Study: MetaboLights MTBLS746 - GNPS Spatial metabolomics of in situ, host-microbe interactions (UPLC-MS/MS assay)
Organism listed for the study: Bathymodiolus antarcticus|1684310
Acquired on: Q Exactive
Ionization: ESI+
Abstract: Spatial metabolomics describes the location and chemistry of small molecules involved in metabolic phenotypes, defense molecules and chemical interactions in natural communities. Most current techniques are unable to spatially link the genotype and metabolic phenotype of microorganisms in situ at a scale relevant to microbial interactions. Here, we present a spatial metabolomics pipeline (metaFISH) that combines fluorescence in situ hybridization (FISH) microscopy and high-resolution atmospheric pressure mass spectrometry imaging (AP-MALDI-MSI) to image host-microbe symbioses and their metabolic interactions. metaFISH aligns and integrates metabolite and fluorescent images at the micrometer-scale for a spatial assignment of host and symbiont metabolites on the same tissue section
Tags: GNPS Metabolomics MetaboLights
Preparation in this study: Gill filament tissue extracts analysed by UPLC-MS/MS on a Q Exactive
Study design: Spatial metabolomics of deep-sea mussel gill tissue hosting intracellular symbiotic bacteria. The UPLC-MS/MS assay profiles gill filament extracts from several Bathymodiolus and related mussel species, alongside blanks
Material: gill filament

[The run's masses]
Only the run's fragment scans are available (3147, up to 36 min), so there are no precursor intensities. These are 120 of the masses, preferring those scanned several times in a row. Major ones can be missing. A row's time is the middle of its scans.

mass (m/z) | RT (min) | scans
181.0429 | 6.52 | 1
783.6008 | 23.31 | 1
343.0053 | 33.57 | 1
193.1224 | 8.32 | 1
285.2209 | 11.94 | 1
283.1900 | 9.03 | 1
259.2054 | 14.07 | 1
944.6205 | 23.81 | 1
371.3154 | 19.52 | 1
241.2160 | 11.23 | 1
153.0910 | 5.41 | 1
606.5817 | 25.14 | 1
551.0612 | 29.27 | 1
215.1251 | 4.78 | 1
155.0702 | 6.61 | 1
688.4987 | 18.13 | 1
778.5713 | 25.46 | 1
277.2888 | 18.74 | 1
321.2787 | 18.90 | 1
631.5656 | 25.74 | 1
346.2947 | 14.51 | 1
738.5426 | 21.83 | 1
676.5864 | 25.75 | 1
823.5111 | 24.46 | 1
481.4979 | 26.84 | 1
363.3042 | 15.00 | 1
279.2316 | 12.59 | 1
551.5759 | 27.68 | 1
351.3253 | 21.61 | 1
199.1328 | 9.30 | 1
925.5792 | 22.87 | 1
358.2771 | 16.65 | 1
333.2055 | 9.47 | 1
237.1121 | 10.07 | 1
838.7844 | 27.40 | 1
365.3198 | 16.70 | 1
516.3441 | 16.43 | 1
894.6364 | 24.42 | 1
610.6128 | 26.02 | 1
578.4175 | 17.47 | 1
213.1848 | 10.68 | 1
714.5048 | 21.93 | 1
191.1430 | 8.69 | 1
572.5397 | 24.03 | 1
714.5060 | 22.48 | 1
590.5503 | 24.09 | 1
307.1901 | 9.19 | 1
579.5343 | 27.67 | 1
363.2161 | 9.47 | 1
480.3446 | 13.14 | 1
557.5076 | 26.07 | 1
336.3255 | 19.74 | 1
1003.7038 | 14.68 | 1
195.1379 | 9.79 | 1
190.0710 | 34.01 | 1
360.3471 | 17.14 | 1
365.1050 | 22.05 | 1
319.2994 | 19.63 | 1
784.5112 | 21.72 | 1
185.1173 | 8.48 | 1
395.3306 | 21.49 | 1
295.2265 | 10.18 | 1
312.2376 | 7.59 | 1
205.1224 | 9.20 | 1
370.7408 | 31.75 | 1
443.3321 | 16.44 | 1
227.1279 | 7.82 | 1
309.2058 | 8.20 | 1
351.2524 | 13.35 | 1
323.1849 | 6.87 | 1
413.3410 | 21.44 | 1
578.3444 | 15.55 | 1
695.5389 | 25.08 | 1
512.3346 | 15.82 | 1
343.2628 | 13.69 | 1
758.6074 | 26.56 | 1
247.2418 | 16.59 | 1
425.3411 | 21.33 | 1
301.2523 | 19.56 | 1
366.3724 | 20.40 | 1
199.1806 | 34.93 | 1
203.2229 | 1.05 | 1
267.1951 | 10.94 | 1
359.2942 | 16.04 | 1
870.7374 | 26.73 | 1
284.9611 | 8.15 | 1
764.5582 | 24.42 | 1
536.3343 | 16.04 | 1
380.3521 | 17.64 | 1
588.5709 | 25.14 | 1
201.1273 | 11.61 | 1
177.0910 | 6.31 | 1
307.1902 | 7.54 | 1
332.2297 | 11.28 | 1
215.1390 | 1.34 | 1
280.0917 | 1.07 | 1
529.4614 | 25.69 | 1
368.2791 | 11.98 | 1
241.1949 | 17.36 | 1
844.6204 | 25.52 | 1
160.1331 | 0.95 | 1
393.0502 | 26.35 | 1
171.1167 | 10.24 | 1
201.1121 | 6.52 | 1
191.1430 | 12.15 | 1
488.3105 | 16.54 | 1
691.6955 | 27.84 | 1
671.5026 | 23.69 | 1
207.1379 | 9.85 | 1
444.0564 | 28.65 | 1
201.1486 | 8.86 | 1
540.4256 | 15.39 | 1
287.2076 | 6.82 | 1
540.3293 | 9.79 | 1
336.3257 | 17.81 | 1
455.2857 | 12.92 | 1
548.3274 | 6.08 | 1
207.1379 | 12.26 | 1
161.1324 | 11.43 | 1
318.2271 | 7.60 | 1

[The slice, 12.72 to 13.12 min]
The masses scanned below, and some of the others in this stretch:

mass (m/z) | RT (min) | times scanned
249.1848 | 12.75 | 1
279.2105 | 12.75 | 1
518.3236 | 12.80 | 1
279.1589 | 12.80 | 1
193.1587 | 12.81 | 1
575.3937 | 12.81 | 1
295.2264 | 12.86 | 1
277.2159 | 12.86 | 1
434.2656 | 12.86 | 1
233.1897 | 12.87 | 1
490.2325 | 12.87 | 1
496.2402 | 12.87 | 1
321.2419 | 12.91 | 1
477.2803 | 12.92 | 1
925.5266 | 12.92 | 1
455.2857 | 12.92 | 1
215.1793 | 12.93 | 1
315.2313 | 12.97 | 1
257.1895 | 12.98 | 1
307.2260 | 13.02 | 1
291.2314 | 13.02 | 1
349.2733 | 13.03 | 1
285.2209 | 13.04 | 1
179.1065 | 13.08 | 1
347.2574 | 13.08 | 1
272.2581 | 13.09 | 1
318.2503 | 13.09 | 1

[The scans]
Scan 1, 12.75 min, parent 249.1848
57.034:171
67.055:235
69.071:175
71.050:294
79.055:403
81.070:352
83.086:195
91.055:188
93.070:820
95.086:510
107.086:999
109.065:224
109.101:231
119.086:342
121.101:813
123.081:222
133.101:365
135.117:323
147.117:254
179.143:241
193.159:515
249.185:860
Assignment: Ion formula C16H25O2+; adduct and structure open. (p = 1.00).
Annotated peaks: 57.034 = C3H5O+ loss of C13H20O; 67.055 = C5H7+ loss of C11H18O2; 69.071 = C5H9+ loss of C11H16O2; 71.050 = C4H7O+ loss of C12H18O; 79.055 = C6H7+ loss of C10H18O2; 81.070 = C6H9+ loss of C10H16O2; 83.086 = C6H11+ loss of C10H14O2; 91.055 = C7H7+ loss of C9H18O2; 93.070 = C7H9+ loss of C9H16O2; 95.086 = C7H11+ loss of C9H14O2; 107.086 = C8H11+ loss of C8H14O2; 109.065 = C7H9O+ loss of C9H16O; 109.101 = C8H13+ loss of C8H12O2; 119.086 = C9H11+ loss of C7H14O2; 123.081 = C8H11O+ loss of C8H14O; 133.101 = C10H13+ loss of C6H12O2; 135.117 = C10H15+ loss of C6H10O2; 147.117 = C11H15+ loss of C5H10O2; 179.143 = C12H19O+ loss of C4H6O; 193.159 = C13H21O+ loss of C3H4O; 249.185 = C16H25O2+ precursor

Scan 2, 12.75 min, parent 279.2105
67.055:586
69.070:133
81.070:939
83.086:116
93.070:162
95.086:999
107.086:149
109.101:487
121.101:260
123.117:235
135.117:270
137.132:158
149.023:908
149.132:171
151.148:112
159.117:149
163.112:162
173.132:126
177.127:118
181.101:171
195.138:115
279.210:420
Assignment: By mass alone: 173.132 C13H17+, 149.132 C11H17+, 135.117 C10H15+, 123.117 C9H15+, 109.101 C8H13+, 107.086 C8H11+, 95.086 C7H11+, 93.070 C7H9+, 83.086 C6H11+, 81.070 C6H9+, 69.070 C5H9+, 67.055 C5H7+.

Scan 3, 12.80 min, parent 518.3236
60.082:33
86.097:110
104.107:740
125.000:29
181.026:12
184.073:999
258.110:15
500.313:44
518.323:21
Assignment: LPC 18:3, C26H48NO7P, [M+H]+; lysophosphatidylcholine by its class-specific fragments. Double-bond position and branching are not determined.
Annotated peaks: 86.097 = C5H12N+; 104.107 = C5H14NO+; 184.073 = C5H15NO4P+; 518.323 = C26H49NO7P+ precursor

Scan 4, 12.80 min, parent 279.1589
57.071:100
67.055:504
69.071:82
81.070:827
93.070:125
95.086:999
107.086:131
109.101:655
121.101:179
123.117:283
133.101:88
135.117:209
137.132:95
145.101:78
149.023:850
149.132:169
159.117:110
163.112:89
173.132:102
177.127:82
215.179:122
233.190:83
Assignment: C16H23O4+; most likely C16H22O4 as [M+H]+. No structure assigned. (p = 0.98).
Annotated peaks: 57.071 = C4H9+; 67.055 = C5H7+; 69.071 = C5H9+; 81.070 = C6H9+ loss of C10H14O4; 93.070 = C7H9+ loss of C9H14O4; 95.086 = C7H11+ loss of C9H12O4; 107.086 = C8H11+ loss of C8H12O4; 109.101 = C8H13+ loss of C8H10O4; 123.117 = C9H15+ loss of C7H8O4; 133.101 = C10H13+ loss of C6H10O4; 135.117 = C10H15+ loss of C6H8O4; 137.132 = C10H17+ loss of C6H6O4; 145.101 = C11H13+ loss of C5H10O4; 149.023 = C8H5O3+ loss of C8H18O; 149.132 = C11H17+ loss of C5H6O4; 159.117 = C12H15+ loss of C4H8O4; 163.112 = C11H15O+ loss of C5H8O3; 173.132 = C13H17+ loss of C3H6O4; 177.127 = C12H17O+ loss of C4H6O3

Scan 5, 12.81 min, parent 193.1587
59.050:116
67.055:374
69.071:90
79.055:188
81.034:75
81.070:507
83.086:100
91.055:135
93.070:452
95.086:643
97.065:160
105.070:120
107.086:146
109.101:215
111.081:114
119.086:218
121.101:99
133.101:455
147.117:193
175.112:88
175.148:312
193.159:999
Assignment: Ion formula C13H21O+; adduct and structure open. (p = 1.00).
Annotated peaks: 59.050 = C3H7O+ loss of C10H14; 67.055 = C5H7+ loss of C8H14O; 69.071 = C5H9+ loss of C8H12O; 79.055 = C6H7+ loss of C7H14O; 81.034 = C5H5O+ loss of C8H16; 81.070 = C6H9+ loss of C7H12O; 83.086 = C6H11+ loss of C7H10O; 91.055 = C7H7+ loss of C6H14O; 93.070 = C7H9+ loss of C6H12O; 95.086 = C7H11+ loss of C6H10O; 97.065 = C6H9O+ loss of C7H12; 105.070 = C8H9+ loss of C5H12O; 107.086 = C8H11+ loss of C5H10O; 109.101 = C8H13+ loss of C5H8O; 111.081 = C7H11O+ loss of C6H10; 119.086 = C9H11+ loss of C4H10O; 133.101 = C10H13+ loss of C3H8O; 147.117 = C11H15+ loss of C2H6O; 175.148 = C13H19+ loss of H2O; 193.159 = C13H21O+ precursor

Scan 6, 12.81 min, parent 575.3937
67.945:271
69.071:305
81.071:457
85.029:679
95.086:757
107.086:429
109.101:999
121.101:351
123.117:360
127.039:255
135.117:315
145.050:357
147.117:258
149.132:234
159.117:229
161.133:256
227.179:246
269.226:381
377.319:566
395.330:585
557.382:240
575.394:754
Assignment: C34H55O7+; most likely C34H54O7 as [M+H]+. No structure assigned. (p = 0.78).
Annotated peaks: 69.071 = C5H9+; 81.071 = C6H9+; 85.029 = C4H5O2+; 95.086 = C7H11+; 107.086 = C8H11+; 109.101 = C8H13+; 123.117 = C9H15+; 127.039 = C6H7O3+; 135.117 = C10H15+; 145.050 = C6H9O4+; 147.117 = C11H15+; 149.132 = C11H17+; 159.117 = C12H15+; 161.133 = C12H17+; 575.394 = C34H55O7+ precursor

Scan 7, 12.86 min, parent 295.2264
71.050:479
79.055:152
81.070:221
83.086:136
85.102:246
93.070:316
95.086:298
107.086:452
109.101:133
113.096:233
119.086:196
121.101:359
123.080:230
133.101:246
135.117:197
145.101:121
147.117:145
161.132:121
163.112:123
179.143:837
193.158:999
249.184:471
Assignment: Ion formula C18H31O3+; adduct and structure open. (p = 1.00).
Annotated peaks: 71.050 = C4H7O+; 79.055 = C6H7+; 81.070 = C6H9+; 83.086 = C6H11+; 85.102 = C6H13+; 93.070 = C7H9+; 95.086 = C7H11+; 107.086 = C8H11+ loss of C10H20O3; 109.101 = C8H13+ loss of C10H18O3; 113.096 = C7H13O+ loss of C11H18O2; 119.086 = C9H11+ loss of C9H20O3; 123.080 = C8H11O+ loss of C10H20O2; 133.101 = C10H13+ loss of C8H18O3; 135.117 = C10H15+ loss of C8H16O3; 145.101 = C11H13+; 147.117 = C11H15+ loss of C7H16O3; 161.132 = C12H17+ loss of C6H14O3; 163.112 = C11H15O+ loss of C7H16O2; 179.143 = C12H19O+ loss of C6H12O2; 193.158 = C13H21O+ loss of C5H10O2

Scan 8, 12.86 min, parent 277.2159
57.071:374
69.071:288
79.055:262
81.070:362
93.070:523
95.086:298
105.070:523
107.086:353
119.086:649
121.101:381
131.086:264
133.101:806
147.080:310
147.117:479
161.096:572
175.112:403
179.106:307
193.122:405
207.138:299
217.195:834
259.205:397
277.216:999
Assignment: Ion formula C18H29O2+; adduct and structure open. (p = 1.00).
Annotated peaks: 57.071 = C4H9+; 69.071 = C5H9+; 79.055 = C6H7+ loss of C12H22O2; 81.070 = C6H9+ loss of C12H20O2; 93.070 = C7H9+ loss of C11H20O2; 95.086 = C7H11+ loss of C11H18O2; 105.070 = C8H9+ loss of C10H20O2; 107.086 = C8H11+ loss of C10H18O2; 119.086 = C9H11+ loss of C9H18O2; 131.086 = C10H11+ loss of C8H18O2; 133.101 = C10H13+ loss of C8H16O2; 147.080 = C10H11O+ loss of C8H18O; 147.117 = C11H15+ loss of C7H14O2; 161.096 = C11H13O+ loss of C7H16O; 175.112 = C12H15O+ loss of C6H14O; 179.106 = C11H15O2+ loss of C7H14; 193.122 = C12H17O2+ loss of C6H12; 207.138 = C13H19O2+ loss of C5H10; 217.195 = C16H25+ loss of C2H4O2; 277.216 = C18H29O2+ precursor

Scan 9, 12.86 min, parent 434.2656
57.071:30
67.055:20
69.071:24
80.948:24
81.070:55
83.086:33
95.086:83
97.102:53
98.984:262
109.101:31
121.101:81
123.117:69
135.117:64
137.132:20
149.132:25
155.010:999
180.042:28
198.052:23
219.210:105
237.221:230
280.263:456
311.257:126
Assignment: By mass alone: 135.117 C10H15+, 123.117 C9H15+, 97.102 C7H13+, 95.086 C7H11+, 81.070 C6H9+.

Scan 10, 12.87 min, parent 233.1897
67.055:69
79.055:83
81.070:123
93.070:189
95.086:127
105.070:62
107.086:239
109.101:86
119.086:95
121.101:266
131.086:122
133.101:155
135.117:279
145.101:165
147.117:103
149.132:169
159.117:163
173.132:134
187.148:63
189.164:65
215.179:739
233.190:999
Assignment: Ion formula C16H25O+; adduct and structure open. (p = 1.00).
Annotated peaks: 67.055 = C5H7+ loss of C11H18O; 79.055 = C6H7+ loss of C10H18O; 81.070 = C6H9+ loss of C10H16O; 93.070 = C7H9+ loss of C9H16O; 95.086 = C7H11+ loss of C9H14O; 105.070 = C8H9+ loss of C8H16O; 107.086 = C8H11+ loss of C8H14O; 109.101 = C8H13+ loss of C8H12O; 119.086 = C9H11+ loss of C7H14O; 131.086 = C10H11+ loss of C6H14O; 133.101 = C10H13+ loss of C6H12O; 135.117 = C10H15+ loss of C6H10O; 145.101 = C11H13+ loss of C5H12O; 147.117 = C11H15+ loss of C5H10O; 149.132 = C11H17+ loss of C5H8O; 159.117 = C12H15+ loss of C4H10O; 173.132 = C13H17+ loss of C3H8O; 187.148 = C14H19+ loss of C2H6O; 189.164 = C14H21+ loss of C2H4O; 215.179 = C16H23+ loss of H2O; 233.190 = C16H25O+ precursor

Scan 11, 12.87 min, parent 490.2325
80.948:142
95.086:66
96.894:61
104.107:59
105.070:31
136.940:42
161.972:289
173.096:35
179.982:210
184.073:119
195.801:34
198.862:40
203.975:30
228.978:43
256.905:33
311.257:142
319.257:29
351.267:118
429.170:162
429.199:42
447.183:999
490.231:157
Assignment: By mass alone: 104.107 C5H14NO+, 95.086 C7H11+.

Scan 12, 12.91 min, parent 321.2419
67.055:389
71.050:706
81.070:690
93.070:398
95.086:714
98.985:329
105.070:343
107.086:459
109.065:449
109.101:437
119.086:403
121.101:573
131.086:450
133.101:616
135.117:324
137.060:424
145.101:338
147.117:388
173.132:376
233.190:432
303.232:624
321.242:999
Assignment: Ion formula C20H33O3+; adduct and structure open. (p = 1.00).
Annotated peaks: 67.055 = C5H7+; 71.050 = C4H7O+; 81.070 = C6H9+; 93.070 = C7H9+; 95.086 = C7H11+; 105.070 = C8H9+; 107.086 = C8H11+; 109.065 = C7H9O+; 109.101 = C8H13+; 119.086 = C9H11+; 131.086 = C10H11+ loss of C10H22O3; 133.101 = C10H13+ loss of C10H20O3; 135.117 = C10H15+ loss of C10H18O3; 137.060 = C8H9O2+ loss of C12H24O; 145.101 = C11H13+ loss of C9H20O3; 147.117 = C11H15+ loss of C9H18O3; 173.132 = C13H17+ loss of C7H16O3; 233.190 = C16H25O+ loss of C4H8O2; 321.242 = C20H33O3+ precursor

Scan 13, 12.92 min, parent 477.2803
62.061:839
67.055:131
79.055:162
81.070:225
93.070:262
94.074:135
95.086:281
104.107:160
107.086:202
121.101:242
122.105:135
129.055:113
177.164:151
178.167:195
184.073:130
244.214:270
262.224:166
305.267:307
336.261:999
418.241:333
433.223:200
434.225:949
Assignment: Ion formula C23H43NO7P+; adduct and structure open. What was isolated is the M+1 isotope of that ion.

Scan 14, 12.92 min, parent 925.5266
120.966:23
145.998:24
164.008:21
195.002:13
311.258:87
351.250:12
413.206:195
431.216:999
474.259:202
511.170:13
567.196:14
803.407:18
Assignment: Ion formula C42H84N2NaO14P2+; adduct and structure open. (p = 0.98).
Annotated peaks: 311.258 = C17H36NaO3+

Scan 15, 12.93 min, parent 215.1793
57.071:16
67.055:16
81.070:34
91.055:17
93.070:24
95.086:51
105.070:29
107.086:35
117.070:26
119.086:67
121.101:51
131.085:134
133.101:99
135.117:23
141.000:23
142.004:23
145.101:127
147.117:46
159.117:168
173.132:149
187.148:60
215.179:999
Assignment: Ion formula C16H23+; adduct and structure open. (p = 1.00).
Annotated peaks: 57.071 = C4H9+ loss of C12H14; 67.055 = C5H7+ loss of C11H16; 81.070 = C6H9+ loss of C10H14; 91.055 = C7H7+ loss of C9H16; 93.070 = C7H9+ loss of C9H14; 95.086 = C7H11+ loss of C9H12; 105.070 = C8H9+ loss of C8H14; 107.086 = C8H11+ loss of C8H12; 117.070 = C9H9+ loss of C7H14; 119.086 = C9H11+ loss of C7H12; 131.085 = C10H11+ loss of C6H12; 133.101 = C10H13+ loss of C6H10; 135.117 = C10H15+ loss of C6H8; 145.101 = C11H13+ loss of C5H10; 147.117 = C11H15+ loss of C5H8; 159.117 = C12H15+ loss of C4H8; 173.132 = C13H17+ loss of C3H6; 187.148 = C14H19+ loss of C2H4; 215.179 = C16H23+ precursor

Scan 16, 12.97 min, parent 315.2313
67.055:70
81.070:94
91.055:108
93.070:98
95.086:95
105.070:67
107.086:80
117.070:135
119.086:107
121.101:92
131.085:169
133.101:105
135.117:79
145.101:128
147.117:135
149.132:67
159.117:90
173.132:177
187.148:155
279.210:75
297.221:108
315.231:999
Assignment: Tentatively the lipid FA 21:5;O (C21H32O3, [M+H-H2O]+). (p = 0.56).
Annotated peaks: 67.055 = C5H7+; 81.070 = C6H9+; 91.055 = C7H7+; 93.070 = C7H9+; 95.086 = C7H11+; 105.070 = C8H9+; 107.086 = C8H11+; 117.070 = C9H9+ loss of C12H22O2; 119.086 = C9H11+ loss of C12H20O2; 131.085 = C10H11+ loss of C11H20O2; 133.101 = C10H13+ loss of C11H18O2; 135.117 = C10H15+ loss of C11H16O2; 145.101 = C11H13+ loss of C10H18O2; 147.117 = C11H15+ loss of C10H16O2; 149.132 = C11H17+ loss of C10H14O2; 159.117 = C12H15+ loss of C9H16O2; 173.132 = C13H17+ loss of C8H14O2; 187.148 = C14H19+ loss of C7H12O2; 315.231 = C21H31O2+ precursor

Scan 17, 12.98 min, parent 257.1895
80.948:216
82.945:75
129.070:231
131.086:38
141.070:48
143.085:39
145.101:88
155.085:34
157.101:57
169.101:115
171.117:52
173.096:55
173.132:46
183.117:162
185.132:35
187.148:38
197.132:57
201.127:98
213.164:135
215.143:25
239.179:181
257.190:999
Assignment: Ion formula C18H25O+; adduct and structure open. (p = 1.00).
Annotated peaks: 129.070 = C10H9+ loss of C8H16O; 131.086 = C10H11+ loss of C8H14O; 141.070 = C11H9+ loss of C7H16O; 143.085 = C11H11+ loss of C7H14O; 145.101 = C11H13+ loss of C7H12O; 155.085 = C12H11+ loss of C6H14O; 157.101 = C12H13+ loss of C6H12O; 169.101 = C13H13+ loss of C5H12O; 171.117 = C13H15+ loss of C5H10O; 173.096 = C12H13O+ loss of C6H12; 173.132 = C13H17+ loss of C5H8O; 183.117 = C14H15+ loss of C4H10O; 185.132 = C14H17+ loss of C4H8O; 187.148 = C14H19+ loss of C4H6O; 197.132 = C15H17+ loss of C3H8O; 201.127 = C14H17O+ loss of C4H8; 213.164 = C16H21+ loss of C2H4O; 215.143 = C15H19O+ loss of C3H6; 257.190 = C18H25O+ precursor

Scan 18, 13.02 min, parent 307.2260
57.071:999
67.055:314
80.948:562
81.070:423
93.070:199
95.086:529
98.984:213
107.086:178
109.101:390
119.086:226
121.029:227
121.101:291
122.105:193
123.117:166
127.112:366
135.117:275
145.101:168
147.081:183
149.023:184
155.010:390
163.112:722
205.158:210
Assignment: Ion formula C19H31O3+; adduct and structure open. (p = 0.99).
Annotated peaks: 57.071 = C4H9+; 67.055 = C5H7+; 81.070 = C6H9+; 93.070 = C7H9+; 95.086 = C7H11+; 107.086 = C8H11+; 109.101 = C8H13+ loss of C11H18O3; 119.086 = C9H11+ loss of C10H20O3; 121.029 = C7H5O2+ loss of C12H26O; 123.117 = C9H15+ loss of C10H16O3; 127.112 = C8H15O+ loss of C11H16O2; 135.117 = C10H15+ loss of C9H16O3; 145.101 = C11H13+ loss of C8H18O3; 147.081 = C10H11O+ loss of C9H20O2; 163.112 = C11H15O+ loss of C8H16O2; 205.158 = C14H21O+ loss of C5H10O2

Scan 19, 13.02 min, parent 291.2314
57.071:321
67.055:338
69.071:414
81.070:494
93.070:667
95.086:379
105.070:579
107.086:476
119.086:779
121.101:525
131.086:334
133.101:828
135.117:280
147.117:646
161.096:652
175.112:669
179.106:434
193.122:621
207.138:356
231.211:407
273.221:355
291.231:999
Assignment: Ion formula C19H31O2+; adduct and structure open. (p = 1.00).
Annotated peaks: 57.071 = C4H9+; 67.055 = C5H7+; 69.071 = C5H9+; 81.070 = C6H9+; 93.070 = C7H9+ loss of C12H22O2; 95.086 = C7H11+ loss of C12H20O2; 105.070 = C8H9+ loss of C11H22O2; 107.086 = C8H11+ loss of C11H20O2; 119.086 = C9H11+ loss of C10H20O2; 131.086 = C10H11+ loss of C9H20O2; 133.101 = C10H13+ loss of C9H18O2; 135.117 = C10H15+ loss of C9H16O2; 147.117 = C11H15+ loss of C8H16O2; 161.096 = C11H13O+ loss of C8H18O; 175.112 = C12H15O+ loss of C7H16O; 179.106 = C11H15O2+ loss of C8H16; 193.122 = C12H17O2+ loss of C7H14; 207.138 = C13H19O2+ loss of C6H12; 231.211 = C17H27+ loss of C2H4O2; 291.231 = C19H31O2+ precursor

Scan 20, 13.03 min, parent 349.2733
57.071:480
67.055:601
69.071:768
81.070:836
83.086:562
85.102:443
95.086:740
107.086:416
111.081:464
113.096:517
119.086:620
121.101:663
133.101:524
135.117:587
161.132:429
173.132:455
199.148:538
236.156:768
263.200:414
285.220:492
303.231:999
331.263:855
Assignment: Ion formula C22H37O3+; adduct and structure open. (p = 0.99).
Annotated peaks: 57.071 = C4H9+; 67.055 = C5H7+; 69.071 = C5H9+; 81.070 = C6H9+; 83.086 = C6H11+; 85.102 = C6H13+; 95.086 = C7H11+; 107.086 = C8H11+; 111.081 = C7H11O+; 113.096 = C7H13O+; 119.086 = C9H11+; 133.101 = C10H13+; 135.117 = C10H15+; 161.132 = C12H17+ loss of C10H20O3; 173.132 = C13H17+ loss of C9H20O3

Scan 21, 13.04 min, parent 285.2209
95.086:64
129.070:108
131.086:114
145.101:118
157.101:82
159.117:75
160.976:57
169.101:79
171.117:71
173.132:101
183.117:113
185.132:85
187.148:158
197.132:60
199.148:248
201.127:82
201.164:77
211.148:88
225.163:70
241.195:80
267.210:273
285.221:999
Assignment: Ion formula C20H29O+; adduct and structure open. (p = 1.00).
Annotated peaks: 95.086 = C7H11+ loss of C13H18O; 129.070 = C10H9+ loss of C10H20O; 131.086 = C10H11+ loss of C10H18O; 145.101 = C11H13+ loss of C9H16O; 157.101 = C12H13+ loss of C8H16O; 159.117 = C12H15+ loss of C8H14O; 169.101 = C13H13+ loss of C7H16O; 171.117 = C13H15+ loss of C7H14O; 173.132 = C13H17+ loss of C7H12O; 183.117 = C14H15+ loss of C6H14O; 185.132 = C14H17+ loss of C6H12O; 187.148 = C14H19+ loss of C6H10O; 197.132 = C15H17+ loss of C5H12O; 199.148 = C15H19+ loss of C5H10O; 201.127 = C14H17O+ loss of C6H12; 201.164 = C15H21+ loss of C5H8O; 211.148 = C16H19+ loss of C4H10O; 225.163 = C17H21+ loss of C3H8O; 241.195 = C18H25+ loss of C2H4O; 285.221 = C20H29O+ precursor

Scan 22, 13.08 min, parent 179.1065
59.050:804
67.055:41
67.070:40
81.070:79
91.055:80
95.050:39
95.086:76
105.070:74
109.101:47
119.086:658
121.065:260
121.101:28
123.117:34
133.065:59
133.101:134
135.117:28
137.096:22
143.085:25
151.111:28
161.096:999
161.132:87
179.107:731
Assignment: Ion formula C11H15O2+; adduct and structure open. (p = 1.00). Class: Organooxygen compounds.
Annotated peaks: 59.050 = C3H7O+ loss of C8H8O; 67.055 = C5H7+ loss of C6H8O2; 81.070 = C6H9+ loss of C5H6O2; 91.055 = C7H7+ loss of C4H8O2; 95.086 = C7H11+ loss of C4H4O2; 105.070 = C8H9+ loss of C3H6O2; 109.101 = C8H13+ loss of C3H2O2; 119.086 = C9H11+ loss of C2H4O2; 121.065 = C8H9O+ loss of C3H6O; 133.065 = C9H9O+ loss of C2H6O; 133.101 = C10H13+ loss of CH2O2; 161.096 = C11H13O+ loss of H2O; 179.107 = C11H15O2+ precursor

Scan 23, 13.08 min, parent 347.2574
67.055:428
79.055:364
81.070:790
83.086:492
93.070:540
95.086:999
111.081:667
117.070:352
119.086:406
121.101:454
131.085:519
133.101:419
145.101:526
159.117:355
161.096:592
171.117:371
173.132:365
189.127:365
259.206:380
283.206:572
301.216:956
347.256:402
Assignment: Ion formula C22H35O3+; adduct and structure open. (p = 1.00).
Annotated peaks: 67.055 = C5H7+; 79.055 = C6H7+; 81.070 = C6H9+; 83.086 = C6H11+; 93.070 = C7H9+; 95.086 = C7H11+; 111.081 = C7H11O+; 117.070 = C9H9+; 119.086 = C9H11+; 131.085 = C10H11+; 133.101 = C10H13+; 145.101 = C11H13+; 159.117 = C12H15+ loss of C10H20O3; 161.096 = C11H13O+ loss of C11H22O2; 171.117 = C13H15+ loss of C9H20O3; 173.132 = C13H17+ loss of C9H18O3; 189.127 = C13H17O+ loss of C9H18O2; 259.206 = C18H27O+ loss of C4H8O2; 283.206 = C20H27O+; 347.256 = C22H35O3+ precursor

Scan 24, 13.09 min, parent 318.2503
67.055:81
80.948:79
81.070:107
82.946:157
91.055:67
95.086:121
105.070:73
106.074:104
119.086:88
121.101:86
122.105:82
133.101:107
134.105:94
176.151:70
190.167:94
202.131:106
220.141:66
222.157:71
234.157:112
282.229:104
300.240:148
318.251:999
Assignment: Ion formula C21H33O2+; adduct and structure open. What was isolated is the M+1 isotope of that ion.

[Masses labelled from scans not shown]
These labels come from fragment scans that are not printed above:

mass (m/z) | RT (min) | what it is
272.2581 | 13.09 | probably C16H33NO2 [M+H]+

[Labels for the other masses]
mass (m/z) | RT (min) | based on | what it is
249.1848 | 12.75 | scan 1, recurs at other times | C16H25O2+ (perhaps background, or a peak's tail)
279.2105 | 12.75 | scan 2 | unlabelled
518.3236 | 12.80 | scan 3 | LPC 18:3, C26H48NO7P [M+H]+
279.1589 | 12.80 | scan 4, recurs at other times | probably C16H22O4 [M+H]+ (perhaps background, or a peak's tail)
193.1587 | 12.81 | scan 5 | C13H21O+
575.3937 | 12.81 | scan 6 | probably C34H54O7 [M+H]+
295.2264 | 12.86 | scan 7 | C18H31O3+
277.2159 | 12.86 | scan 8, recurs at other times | C18H29O2+ (perhaps background, or a peak's tail)
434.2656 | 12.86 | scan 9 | unlabelled
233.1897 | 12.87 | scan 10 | C16H25O+
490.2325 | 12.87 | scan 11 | unlabelled
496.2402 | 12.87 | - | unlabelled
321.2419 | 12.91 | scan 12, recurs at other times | C20H33O3+ (perhaps background, or a peak's tail)
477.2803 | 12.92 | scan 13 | perhaps an isotope peak of C23H43NO7P+
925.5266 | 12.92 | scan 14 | C42H84N2NaO14P2+
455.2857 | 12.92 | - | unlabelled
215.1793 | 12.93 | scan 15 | C16H23+
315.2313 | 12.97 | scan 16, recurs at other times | tentatively FA 21:5;O, C21H32O3 [M+H-H2O]+ (perhaps background, or a peak's tail)
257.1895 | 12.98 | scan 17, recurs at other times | C18H25O+ (perhaps background, or a peak's tail)
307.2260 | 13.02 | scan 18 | C19H31O3+
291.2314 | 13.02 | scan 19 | C19H31O2+
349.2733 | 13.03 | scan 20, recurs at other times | C22H37O3+ (perhaps background, or a peak's tail)
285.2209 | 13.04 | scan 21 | C20H29O+
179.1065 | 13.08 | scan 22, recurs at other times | C11H15O2+ (perhaps background, or a peak's tail)
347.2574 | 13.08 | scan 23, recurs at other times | C22H35O3+ (perhaps background, or a peak's tail)
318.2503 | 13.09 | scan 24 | perhaps an isotope peak of C21H33O2+